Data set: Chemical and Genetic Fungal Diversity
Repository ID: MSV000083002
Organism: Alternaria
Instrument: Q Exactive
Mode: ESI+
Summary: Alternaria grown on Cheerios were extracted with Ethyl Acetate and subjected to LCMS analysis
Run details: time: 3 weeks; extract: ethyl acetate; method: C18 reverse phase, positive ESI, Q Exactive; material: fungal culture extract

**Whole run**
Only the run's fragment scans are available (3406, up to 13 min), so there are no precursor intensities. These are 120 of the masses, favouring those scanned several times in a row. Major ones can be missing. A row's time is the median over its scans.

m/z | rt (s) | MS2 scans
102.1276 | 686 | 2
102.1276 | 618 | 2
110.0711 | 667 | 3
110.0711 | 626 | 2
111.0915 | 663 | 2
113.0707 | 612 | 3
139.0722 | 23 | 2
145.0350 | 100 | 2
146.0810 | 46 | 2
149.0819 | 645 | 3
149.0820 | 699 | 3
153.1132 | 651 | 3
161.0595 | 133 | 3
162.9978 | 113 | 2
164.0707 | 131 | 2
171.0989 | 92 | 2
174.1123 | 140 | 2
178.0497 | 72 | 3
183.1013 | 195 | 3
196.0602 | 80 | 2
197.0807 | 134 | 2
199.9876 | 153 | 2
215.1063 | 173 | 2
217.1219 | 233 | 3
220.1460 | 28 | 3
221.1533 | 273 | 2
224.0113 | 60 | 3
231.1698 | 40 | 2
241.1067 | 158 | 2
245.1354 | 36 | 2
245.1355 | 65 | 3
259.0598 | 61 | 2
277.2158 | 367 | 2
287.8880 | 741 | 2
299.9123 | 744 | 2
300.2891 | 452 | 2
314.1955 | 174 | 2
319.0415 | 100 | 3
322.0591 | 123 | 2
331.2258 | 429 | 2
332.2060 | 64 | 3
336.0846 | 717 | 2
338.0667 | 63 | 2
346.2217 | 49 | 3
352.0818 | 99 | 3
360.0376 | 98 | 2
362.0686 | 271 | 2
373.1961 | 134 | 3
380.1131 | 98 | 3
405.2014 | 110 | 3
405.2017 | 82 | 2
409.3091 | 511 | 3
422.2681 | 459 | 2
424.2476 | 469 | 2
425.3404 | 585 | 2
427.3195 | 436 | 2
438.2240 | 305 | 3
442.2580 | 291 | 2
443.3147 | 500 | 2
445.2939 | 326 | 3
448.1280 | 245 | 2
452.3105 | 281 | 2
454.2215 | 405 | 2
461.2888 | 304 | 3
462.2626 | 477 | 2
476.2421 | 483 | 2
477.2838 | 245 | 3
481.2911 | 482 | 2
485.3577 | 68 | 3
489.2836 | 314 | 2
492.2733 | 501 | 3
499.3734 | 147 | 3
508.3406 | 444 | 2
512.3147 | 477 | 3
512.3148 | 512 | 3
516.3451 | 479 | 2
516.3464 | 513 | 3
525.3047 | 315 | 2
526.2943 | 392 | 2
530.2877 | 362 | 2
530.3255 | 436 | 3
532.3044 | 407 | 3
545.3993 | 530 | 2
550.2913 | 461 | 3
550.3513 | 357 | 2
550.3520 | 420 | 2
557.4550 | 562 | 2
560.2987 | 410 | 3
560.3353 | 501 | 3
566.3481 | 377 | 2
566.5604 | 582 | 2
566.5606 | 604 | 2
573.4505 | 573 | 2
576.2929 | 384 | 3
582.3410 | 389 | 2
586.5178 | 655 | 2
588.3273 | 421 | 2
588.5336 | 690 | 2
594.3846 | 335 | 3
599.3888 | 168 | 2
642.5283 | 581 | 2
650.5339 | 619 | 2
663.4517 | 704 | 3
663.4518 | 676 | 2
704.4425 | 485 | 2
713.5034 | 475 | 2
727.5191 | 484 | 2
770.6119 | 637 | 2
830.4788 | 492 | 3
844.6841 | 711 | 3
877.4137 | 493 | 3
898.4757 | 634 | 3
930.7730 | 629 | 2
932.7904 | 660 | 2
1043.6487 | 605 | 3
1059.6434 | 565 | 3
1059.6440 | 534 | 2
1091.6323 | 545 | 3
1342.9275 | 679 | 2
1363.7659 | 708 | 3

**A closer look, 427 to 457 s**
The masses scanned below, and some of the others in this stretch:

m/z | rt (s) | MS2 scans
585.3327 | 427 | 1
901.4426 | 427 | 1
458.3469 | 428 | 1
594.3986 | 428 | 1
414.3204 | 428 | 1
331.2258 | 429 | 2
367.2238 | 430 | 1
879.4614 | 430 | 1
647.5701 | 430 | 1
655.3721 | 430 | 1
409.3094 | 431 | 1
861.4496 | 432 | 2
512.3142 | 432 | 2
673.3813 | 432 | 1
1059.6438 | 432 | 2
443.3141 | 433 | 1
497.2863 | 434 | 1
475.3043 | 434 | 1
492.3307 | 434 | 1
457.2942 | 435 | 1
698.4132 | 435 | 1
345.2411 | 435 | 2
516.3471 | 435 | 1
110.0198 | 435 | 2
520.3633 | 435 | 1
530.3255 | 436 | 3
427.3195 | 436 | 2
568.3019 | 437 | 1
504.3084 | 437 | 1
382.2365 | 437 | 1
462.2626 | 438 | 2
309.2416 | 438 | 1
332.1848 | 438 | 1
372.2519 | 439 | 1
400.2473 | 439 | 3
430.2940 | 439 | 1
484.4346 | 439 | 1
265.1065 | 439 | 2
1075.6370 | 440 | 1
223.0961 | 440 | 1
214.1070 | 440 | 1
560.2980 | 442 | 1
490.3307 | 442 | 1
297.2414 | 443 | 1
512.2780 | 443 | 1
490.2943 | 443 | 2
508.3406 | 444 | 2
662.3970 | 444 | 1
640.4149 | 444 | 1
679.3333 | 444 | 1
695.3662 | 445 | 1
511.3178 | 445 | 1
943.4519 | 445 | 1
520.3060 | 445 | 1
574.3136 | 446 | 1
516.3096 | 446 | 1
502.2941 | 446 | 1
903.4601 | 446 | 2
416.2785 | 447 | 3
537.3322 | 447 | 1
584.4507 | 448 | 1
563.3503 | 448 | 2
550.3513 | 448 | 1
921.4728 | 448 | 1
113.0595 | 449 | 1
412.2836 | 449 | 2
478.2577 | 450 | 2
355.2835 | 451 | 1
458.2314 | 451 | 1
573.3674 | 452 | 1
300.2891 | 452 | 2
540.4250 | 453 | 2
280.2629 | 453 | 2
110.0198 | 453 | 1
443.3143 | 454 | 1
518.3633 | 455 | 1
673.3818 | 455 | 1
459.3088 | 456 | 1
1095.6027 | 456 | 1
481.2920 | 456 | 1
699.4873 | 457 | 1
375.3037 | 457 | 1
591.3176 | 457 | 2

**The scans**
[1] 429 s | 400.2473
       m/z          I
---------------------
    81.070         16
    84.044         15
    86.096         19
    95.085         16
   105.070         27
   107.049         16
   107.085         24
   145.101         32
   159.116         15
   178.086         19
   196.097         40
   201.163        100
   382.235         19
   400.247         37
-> Peaks explained: 201.163 C15H21+, 196.097 C10H14NO3+, 145.101 C11H13+. Level 3: C24H33NO4 | [M+H]+ | Altersetin or isomer | C(C)=CC=CC1C=CC2CC(C)CCC2C1(C)C(O)=C1C(=O)C(C(C)O)N=C1O The isomer CC=CC=CC1C=CC2CC(C)CCC2C1(C)C(=O)c1c(O)[nH]c(C(C)O)c1O fits about as well.

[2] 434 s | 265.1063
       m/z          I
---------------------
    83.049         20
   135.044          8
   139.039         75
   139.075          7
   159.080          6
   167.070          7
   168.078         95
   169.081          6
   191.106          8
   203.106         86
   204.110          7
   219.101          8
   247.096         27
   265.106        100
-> Peaks explained: 247.096 C14H15O4+, 203.106 C13H15O2+, 139.039 C7H7O3+, 83.049 C5H7O+. Composition C14H17O5+; not identified further.

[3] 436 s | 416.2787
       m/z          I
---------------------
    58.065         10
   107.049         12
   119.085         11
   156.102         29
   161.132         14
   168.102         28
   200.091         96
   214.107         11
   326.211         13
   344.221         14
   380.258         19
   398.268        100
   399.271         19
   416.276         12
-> Fragments: 398.268 C25H36NO3+, 200.091 C9H14NO4+, 156.102 C8H14NO2+. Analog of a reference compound (CCC(C)c1c(O)c(C(=O)C2C3C(C)CC(C)CC3C=CC2C2(C)OC2C)c(O)n1C); mass difference -14.0157, -CH2. Formula C25H37NO4, [M+H]+. Likely change: one CH2 fewer (demethylated form or lower homolog). Treat the relationship as a lead only.

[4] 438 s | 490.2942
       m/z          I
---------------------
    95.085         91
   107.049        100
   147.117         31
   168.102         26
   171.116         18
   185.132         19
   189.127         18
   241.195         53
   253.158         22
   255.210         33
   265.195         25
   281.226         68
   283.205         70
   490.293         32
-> Peaks explained: 283.205 C20H27O+, 107.049 C7H7O+, 95.085 C7H11+. Ion C31H40NO4+, likely [M+H]+ of C31H39NO4; structure open.
Structure candidates for C31H39NO4 [M+H]+, most likely first: Pyrrocidine B, C=CC1C=C(C)C2C3C(Oc4ccc(cc4)CC4(O)CC(C(=O)N4)C(=O)C13)C1C(C)CC(C)CC21C 0.47 | not listed 0.53

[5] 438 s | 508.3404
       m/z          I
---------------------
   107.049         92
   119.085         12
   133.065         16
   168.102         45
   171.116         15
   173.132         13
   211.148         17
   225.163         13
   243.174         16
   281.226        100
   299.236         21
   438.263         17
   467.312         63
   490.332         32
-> Small ions: 173.132 C13H17+, 171.116 C13H15+, 119.085 C9H11+, 107.049 C7H7O+.

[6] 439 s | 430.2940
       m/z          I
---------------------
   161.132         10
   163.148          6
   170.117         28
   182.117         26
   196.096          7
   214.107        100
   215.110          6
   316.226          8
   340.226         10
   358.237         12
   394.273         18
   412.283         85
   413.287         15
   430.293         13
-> Level 2: C26H39NO4 | [M+H]+ | CCC(C)c1c(O)c(C(=O)C2C3C(C)CC(C)CC3C=CC2C2(C)OC2C)c(O)n1C Isomers are not excluded.

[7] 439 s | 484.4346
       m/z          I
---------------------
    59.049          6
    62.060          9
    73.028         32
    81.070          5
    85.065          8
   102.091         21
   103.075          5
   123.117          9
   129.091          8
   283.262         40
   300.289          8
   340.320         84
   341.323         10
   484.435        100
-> Fragments: 340.320 C21H42NO2+, 283.262 C18H35O2+, 123.117 C9H15+, 102.091 C5H12NO+, 73.028 C3H5O2+, 62.060 C2H8NO+. Ion formula probably C29H58NO4+.

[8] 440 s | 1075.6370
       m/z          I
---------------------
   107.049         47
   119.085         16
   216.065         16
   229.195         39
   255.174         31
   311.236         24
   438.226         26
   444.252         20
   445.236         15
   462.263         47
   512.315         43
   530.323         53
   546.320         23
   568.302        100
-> Small ions: 119.085 C9H11+, 107.049 C7H7O+.

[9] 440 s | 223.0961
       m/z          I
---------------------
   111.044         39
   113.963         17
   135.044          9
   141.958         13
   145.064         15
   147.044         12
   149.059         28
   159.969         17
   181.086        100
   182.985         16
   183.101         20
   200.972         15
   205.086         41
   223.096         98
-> Ion C12H15O4+, likely [M+H]+ of C12H14O4; structure open.

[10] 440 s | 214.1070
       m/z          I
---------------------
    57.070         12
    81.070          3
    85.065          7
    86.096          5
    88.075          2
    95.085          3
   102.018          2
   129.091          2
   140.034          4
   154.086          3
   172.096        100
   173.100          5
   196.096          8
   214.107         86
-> Fragment formulas: 196.096 C10H14NO3+, 172.096 C8H14NO3+, 57.070 C4H9+. Composition C10H16NO4+; not identified further.

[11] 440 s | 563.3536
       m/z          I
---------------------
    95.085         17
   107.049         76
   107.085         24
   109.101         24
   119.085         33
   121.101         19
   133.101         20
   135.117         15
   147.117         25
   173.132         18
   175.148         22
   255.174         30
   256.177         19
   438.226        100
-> Small ions: 147.117 C11H15+, 119.085 C9H11+, 109.101 C8H13+, 107.085 C8H11+, 107.049 C7H7O+.

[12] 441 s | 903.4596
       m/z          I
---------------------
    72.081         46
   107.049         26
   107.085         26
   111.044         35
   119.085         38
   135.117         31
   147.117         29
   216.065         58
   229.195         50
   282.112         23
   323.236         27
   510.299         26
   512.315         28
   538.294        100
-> Small ions: 147.117 C11H15+, 135.117 C10H15+, 119.085 C9H11+, 111.044 C6H7O2+, 72.081 C4H10N+.

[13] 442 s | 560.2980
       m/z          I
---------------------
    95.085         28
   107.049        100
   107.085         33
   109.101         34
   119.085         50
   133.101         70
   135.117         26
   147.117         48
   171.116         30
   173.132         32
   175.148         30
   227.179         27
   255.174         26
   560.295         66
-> Ranked ion formulas (unconfirmed): C27H47NO9P+, score 0.56. Top candidate: [M+H]+ of C27H46NO9P. If C27H47NO9P+: assigned product ions: 147.117 C11H15+, 133.101 C10H13+, 119.085 C9H11+, 109.101 C8H13+, 107.085 C8H11+, 107.049 C7H7O+.

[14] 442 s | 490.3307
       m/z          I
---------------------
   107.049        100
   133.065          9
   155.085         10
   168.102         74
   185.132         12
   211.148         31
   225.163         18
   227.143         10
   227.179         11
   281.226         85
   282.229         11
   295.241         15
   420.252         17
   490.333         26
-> Ranked ion formulas (unconfirmed): C32H44NO3+, score 0.85. Top candidate: [M+H]+ of C32H43NO3. If C32H44NO3+: assigned ions: 281.226 C21H29+, 211.148 C16H19+, 168.102 C9H14NO2+, 107.049 C7H7O+.

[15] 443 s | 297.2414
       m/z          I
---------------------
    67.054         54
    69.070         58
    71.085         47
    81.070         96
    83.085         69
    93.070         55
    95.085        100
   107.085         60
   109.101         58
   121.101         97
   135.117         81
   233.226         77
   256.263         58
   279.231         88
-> Assigned product ions: 95.085 C7H11+, 81.070 C6H9+. Composition C18H33O3+; not identified further.

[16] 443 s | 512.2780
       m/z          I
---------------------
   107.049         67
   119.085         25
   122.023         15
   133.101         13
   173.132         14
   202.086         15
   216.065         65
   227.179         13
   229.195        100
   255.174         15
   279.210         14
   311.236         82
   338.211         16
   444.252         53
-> Appears at about the same time as scan 4, and together they fit one molecule, C31H39NO4, as [M+H]+ there and [M+Na]+ here. Going by this scan only: Ranked ion formulas (unconfirmed): C33H38NO4+, score 0.63. If C33H38NO4+: peaks explained: 311.236 C22H31O+, 229.195 C17H25+, 216.065 C12H10NO3+, 107.049 C7H7O+.

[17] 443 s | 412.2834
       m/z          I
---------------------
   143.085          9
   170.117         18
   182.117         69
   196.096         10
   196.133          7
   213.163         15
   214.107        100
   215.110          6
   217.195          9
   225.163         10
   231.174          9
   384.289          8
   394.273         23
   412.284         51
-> Neutral losses: H2O to 394.273. Fragment formulas: 394.273 C26H36NO2+, 225.163 C17H21+, 213.163 C16H21+, 196.096 C10H14NO3+, 182.117 C10H16NO2+, 170.117 C9H16NO2+. Composition C26H38NO3+; not identified further.

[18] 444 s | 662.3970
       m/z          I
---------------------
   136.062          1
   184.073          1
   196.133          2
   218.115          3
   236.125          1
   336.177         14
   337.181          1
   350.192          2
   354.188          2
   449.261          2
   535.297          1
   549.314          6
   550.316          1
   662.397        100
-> Fragments: 549.314 C27H46N2NaO8+, 449.261 C22H38N2NaO6+, 336.177 C16H27NNaO5+, 218.115 C11H17NNaO2+. Ion C33H57N3NaO9+, likely [M+Na]+ of C33H57N3O9; structure open. Class: Peptidomimetics.

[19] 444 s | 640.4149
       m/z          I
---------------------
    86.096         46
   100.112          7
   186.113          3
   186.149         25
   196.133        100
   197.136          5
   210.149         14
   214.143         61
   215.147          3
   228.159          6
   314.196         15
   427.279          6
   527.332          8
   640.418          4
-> Comes out with scan 18, and together they fit one molecule, C33H57N3O9, as [M+Na]+ there and [M+H]+ here. Fragment formulas: 214.143 C11H20NO3+, 196.133 C11H18NO2+, 186.149 C10H20NO2+, 86.096 C5H12N+. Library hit: Enniatin B; C33H57N3O9; [M+H]+; CC(C)C1OC(=O)C(C(C)C)N(C)C(=O)C(C(C)C)OC(=O)C(C(C)C)N(C)C(=O)C(C(C)C)OC(=O)C(C(C)C)N(C)C1=O. Regioisomers cannot be ruled out by MS2.

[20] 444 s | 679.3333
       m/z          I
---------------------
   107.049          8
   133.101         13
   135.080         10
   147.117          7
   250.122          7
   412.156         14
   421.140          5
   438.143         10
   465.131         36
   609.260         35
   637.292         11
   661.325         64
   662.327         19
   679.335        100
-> Small ions: 147.117 C11H15+, 135.080 C9H11O+, 133.101 C10H13+, 107.049 C7H7O+.

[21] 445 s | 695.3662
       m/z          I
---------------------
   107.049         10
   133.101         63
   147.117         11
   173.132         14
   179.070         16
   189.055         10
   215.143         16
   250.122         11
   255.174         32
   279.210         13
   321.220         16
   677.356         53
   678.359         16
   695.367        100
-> Neutral losses: H2O to 677.356. Small ions: 173.132 C13H17+, 147.117 C11H15+, 133.101 C10H13+, 107.049 C7H7O+. Ranked ion formulas (unconfirmed): C40H52N2NaO7+, score 0.17; C42H51N2O7+, score 0.17.

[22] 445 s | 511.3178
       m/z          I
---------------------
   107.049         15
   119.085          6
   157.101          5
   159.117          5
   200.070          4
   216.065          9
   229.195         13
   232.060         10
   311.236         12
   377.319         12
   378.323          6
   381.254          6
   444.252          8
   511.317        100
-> Small ions: 159.117 C12H15+, 157.101 C12H13+, 119.085 C9H11+, 107.049 C7H7O+. Ranked ion formulas (unconfirmed): C27H47N2O5S+, score 0.11.

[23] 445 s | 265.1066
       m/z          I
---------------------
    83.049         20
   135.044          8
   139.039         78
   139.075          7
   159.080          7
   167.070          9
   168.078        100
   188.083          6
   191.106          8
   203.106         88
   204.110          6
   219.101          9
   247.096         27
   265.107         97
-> Assigned ions: 247.096 C14H15O4+, 203.106 C13H15O2+, 139.039 C7H7O3+, 83.049 C5H7O+. Composition C14H17O5+; not identified further.

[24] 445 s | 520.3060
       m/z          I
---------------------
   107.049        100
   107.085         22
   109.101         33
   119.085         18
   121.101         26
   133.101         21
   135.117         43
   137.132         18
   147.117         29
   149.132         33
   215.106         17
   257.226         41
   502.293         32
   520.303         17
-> Assigned ions: 502.293 C32H40NO4+, 257.226 C19H29+, 149.132 C11H17+, 135.117 C10H15+, 109.101 C8H13+, 107.049 C7H7O+. Ion C32H42NO5+, likely [M+H]+ of C32H41NO5; structure open.

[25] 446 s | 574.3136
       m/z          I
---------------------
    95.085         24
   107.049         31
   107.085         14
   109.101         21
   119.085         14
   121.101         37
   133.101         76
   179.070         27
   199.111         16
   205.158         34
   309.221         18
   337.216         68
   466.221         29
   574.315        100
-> Small ions: 133.101 C10H13+, 119.085 C9H11+, 109.101 C8H13+, 107.049 C7H7O+, 95.085 C7H11+. Ranked ion formulas (unconfirmed): C35H44NO6+, score 0.11.

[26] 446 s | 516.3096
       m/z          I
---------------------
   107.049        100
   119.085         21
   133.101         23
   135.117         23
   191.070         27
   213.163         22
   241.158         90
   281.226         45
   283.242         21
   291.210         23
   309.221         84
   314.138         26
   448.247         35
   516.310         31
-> Neutral losses: C5H8 to 448.247. Ranked ion formulas (unconfirmed): C33H42NO4+, score 0.80; C25H46N3O6S+, score 0.13. If C33H42NO4+: fragment formulas: 241.158 C17H21O+, 107.049 C7H7O+.

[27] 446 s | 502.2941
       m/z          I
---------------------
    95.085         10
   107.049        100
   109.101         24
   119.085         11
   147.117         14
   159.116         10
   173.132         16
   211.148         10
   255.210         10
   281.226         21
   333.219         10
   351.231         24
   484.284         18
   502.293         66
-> Elutes with scan 24, and the two masses fit one molecule, C32H41NO5, as [M+H]+ there and [M+H-H2O]+ here. The ion is then C32H40NO4+.

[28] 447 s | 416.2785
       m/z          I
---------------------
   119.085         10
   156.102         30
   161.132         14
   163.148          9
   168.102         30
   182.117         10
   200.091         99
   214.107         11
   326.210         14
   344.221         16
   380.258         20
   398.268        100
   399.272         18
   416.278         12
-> Peaks explained: 398.268 C25H36NO3+, 200.091 C9H14NO4+. Level 3: related to the [M+H]+ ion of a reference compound, CCC(C)c1c(O)c(C(=O)C2C3C(C)CC(C)CC3C=CC2C2(C)OC2C)c(O)n1C, with -CH2 (-14.0157 Da). Ion C25H38NO4+, neutral C25H37NO4. Likely change: one CH2 fewer (demethylated form or lower homolog). The link is tentative.

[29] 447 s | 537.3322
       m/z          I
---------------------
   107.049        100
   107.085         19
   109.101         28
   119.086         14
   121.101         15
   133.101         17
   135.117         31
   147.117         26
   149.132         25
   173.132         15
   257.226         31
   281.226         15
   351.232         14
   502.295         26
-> Appears at about the same time as scan 24, and together they fit one molecule, C32H41NO5, as [M+H]+ there and [M+NH4]+ here. So this ion is probably C32H45N2O5+.

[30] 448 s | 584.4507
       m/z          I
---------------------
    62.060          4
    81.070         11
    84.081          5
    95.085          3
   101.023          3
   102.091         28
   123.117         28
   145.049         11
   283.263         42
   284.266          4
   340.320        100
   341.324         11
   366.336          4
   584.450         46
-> Fragments: 340.320 C21H42NO2+, 283.263 C18H35O2+. Ion C33H62NO7+, likely [M+H]+ of C33H61NO7; structure open. Class: Fatty Acyls.
Structure candidates for C33H61NO7 [M+H]+, most likely first: CCCCCCCCCCCCCCCC(=O)OCCN1C(C)(C)CC(OC(=O)CCC(=O)OCCO)CC1(C)C (in silico) 0.19 | not listed 0.81

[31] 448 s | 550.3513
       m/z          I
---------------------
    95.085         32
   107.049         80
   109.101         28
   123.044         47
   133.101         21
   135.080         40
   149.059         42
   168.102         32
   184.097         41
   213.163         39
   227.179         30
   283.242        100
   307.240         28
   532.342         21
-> Assigned ions: 283.242 C21H31+, 149.059 C9H9O2+, 123.044 C7H7O2+, 107.049 C7H7O+. Precursor ion composition C34H48NO5+; no structure assigned.

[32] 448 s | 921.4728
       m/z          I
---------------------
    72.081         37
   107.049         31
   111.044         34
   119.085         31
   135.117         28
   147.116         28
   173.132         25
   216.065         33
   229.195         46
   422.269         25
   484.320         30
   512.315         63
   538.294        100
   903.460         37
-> Neutral losses: H2O to 903.460. Small ions: 135.117 C10H15+, 119.085 C9H11+, 111.044 C6H7O2+, 107.049 C7H7O+, 72.081 C4H10N+.

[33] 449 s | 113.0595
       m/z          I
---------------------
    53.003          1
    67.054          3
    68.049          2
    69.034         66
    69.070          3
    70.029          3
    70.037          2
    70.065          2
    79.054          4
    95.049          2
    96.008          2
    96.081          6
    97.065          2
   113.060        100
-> [M+H-H2O]+ of C6H10O3; best candidate, uncertain: (Hydroxyethyl)methacrylate, C=C(C)C(=O)OCCO.
Structure candidates for C6H10O3 [M+H-H2O]+, most likely first: (Hydroxyethyl)methacrylate, C=C(C)C(=O)OCCO 0.67 | not listed 0.33

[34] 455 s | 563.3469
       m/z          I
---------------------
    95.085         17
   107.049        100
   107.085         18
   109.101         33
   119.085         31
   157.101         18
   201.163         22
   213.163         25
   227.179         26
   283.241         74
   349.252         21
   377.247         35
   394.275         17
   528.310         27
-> Neutral losses: H2O + NH3 to 528.310. Fragment formulas: 283.241 C21H31+, 107.049 C7H7O+. Ion C34H47N2O5+, likely [M+NH4]+ of C34H43NO5; structure open.

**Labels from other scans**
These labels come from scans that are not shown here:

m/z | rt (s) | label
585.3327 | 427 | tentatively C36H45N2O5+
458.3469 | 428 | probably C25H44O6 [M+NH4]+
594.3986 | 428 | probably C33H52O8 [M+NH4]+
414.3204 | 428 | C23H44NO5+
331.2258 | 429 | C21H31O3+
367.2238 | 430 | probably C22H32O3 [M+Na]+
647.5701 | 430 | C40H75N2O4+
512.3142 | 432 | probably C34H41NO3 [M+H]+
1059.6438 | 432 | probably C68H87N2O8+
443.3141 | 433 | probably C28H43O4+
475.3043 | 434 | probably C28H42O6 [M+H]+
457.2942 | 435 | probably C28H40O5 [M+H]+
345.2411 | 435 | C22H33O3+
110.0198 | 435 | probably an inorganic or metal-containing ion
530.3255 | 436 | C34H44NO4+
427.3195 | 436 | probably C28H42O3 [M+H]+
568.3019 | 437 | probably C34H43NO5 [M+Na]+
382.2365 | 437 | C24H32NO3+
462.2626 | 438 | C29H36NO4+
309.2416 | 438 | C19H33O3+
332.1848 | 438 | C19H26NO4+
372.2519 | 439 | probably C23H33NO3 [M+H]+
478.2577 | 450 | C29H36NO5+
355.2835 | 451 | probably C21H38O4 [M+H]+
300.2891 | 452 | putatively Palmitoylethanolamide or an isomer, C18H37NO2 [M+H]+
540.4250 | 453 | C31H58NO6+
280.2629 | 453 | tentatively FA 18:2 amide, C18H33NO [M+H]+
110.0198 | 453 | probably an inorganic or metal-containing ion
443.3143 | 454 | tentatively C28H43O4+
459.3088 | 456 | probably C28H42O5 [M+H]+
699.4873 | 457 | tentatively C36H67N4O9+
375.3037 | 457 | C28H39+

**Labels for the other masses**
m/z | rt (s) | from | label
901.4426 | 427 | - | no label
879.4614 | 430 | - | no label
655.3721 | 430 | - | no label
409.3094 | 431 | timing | probably [M+H-H2O]+ of the molecule that gives 427.3195 (C28H42O3)
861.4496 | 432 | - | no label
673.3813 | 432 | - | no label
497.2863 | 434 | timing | probably [M+Na]+ of the molecule that gives 475.3043 (C28H42O6)
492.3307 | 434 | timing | probably [M+NH4]+ of the molecule that gives 475.3043 (C28H42O6)
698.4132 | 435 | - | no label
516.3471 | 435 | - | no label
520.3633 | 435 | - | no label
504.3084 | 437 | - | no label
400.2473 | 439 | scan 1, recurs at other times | tentatively Altersetin or an isomer, C24H33NO4 [M+H]+ (perhaps background, or a peak's tail)
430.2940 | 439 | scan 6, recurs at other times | putatively CCC(C)c1c(O)c(C(=O)C2C3C(C)CC(C)CC3C=CC2C2(C)OC2C)c(O)n1C, C26H39NO4 [M+H]+ (perhaps background, or a peak's tail)
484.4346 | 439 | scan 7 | tentatively C29H58NO4+
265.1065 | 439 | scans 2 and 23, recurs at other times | C14H17O5+ (perhaps background, or a peak's tail)
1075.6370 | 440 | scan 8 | no label
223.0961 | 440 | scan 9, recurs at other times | probably C12H14O4 [M+H]+ (perhaps background, or a peak's tail)
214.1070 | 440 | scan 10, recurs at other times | C10H16NO4+ (perhaps background, or a peak's tail)
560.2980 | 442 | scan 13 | no label
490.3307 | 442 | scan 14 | no label
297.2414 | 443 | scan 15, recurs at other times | C18H33O3+ (perhaps background, or a peak's tail)
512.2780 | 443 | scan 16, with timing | probably [M+Na]+ of the molecule that gives 490.2943 (C31H39NO4)
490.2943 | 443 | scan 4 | probably C31H39NO4 [M+H]+
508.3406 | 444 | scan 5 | no label
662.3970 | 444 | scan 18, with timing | probably [M+Na]+ of the molecule that gives 640.4149 (putatively Enniatin B)
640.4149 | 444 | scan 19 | putatively Enniatin B, C33H57N3O9 [M+H]+
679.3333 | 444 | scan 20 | no label
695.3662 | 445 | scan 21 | no label
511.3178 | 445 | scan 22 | no label
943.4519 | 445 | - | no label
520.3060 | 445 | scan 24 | probably C32H41NO5 [M+H]+
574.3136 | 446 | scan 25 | no label
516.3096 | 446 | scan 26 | no label
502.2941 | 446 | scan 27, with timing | probably [M+H-H2O]+ of the molecule that gives 520.3060 (C32H41NO5)
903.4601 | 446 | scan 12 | no label
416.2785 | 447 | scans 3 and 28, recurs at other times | probably C25H37NO4 [M+H]+ (perhaps background, or a peak's tail)
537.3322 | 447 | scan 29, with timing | probably [M+NH4]+ of the molecule that gives 520.3060 (C32H41NO5)
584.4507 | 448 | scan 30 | probably C33H61NO7 [M+H]+
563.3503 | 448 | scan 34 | probably C34H43NO5 [M+NH4]+
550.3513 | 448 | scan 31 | C34H48NO5+
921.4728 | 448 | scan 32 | no label
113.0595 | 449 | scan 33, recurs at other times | tentatively (Hydroxyethyl)methacrylate, C6H10O3 [M+H-H2O]+, usually a lab contaminant (perhaps background, or a peak's tail)
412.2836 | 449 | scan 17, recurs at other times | C26H38NO3+ (perhaps background, or a peak's tail)
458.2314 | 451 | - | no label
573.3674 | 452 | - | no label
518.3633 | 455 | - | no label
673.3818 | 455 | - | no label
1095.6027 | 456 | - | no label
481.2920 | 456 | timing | probably [M+Na]+ of the molecule that gives 459.3088 (C28H42O5)
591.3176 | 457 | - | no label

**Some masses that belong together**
- At 434 s, 3 masses probably come from one molecule, C28H42O6: 475.3043 [M+H]+, 497.2863 [M+Na]+ and 492.3307 [M+NH4]+.
- At 436 s, 2 masses probably come from one molecule, C28H42O3: 427.3195 [M+H]+ and 409.3094 [M+H-H2O]+.
- At 443 s, 2 masses probably come from one molecule, C31H39NO4: 490.2943 [M+H]+ and 512.2780 [M+Na]+.
- At 444 s, 2 masses probably come from one molecule, putatively Enniatin B (C33H57N3O9): 640.4149 [M+H]+ and 662.3970 [M+Na]+.
- At 445 s, 3 masses probably come from one molecule, C32H41NO5: 520.3060 [M+H]+, 537.3322 [M+NH4]+ and 502.2941 [M+H-H2O]+.
- At 456 s, 2 masses probably come from one molecule, C28H42O5: 459.3088 [M+H]+ and 481.2920 [M+Na]+.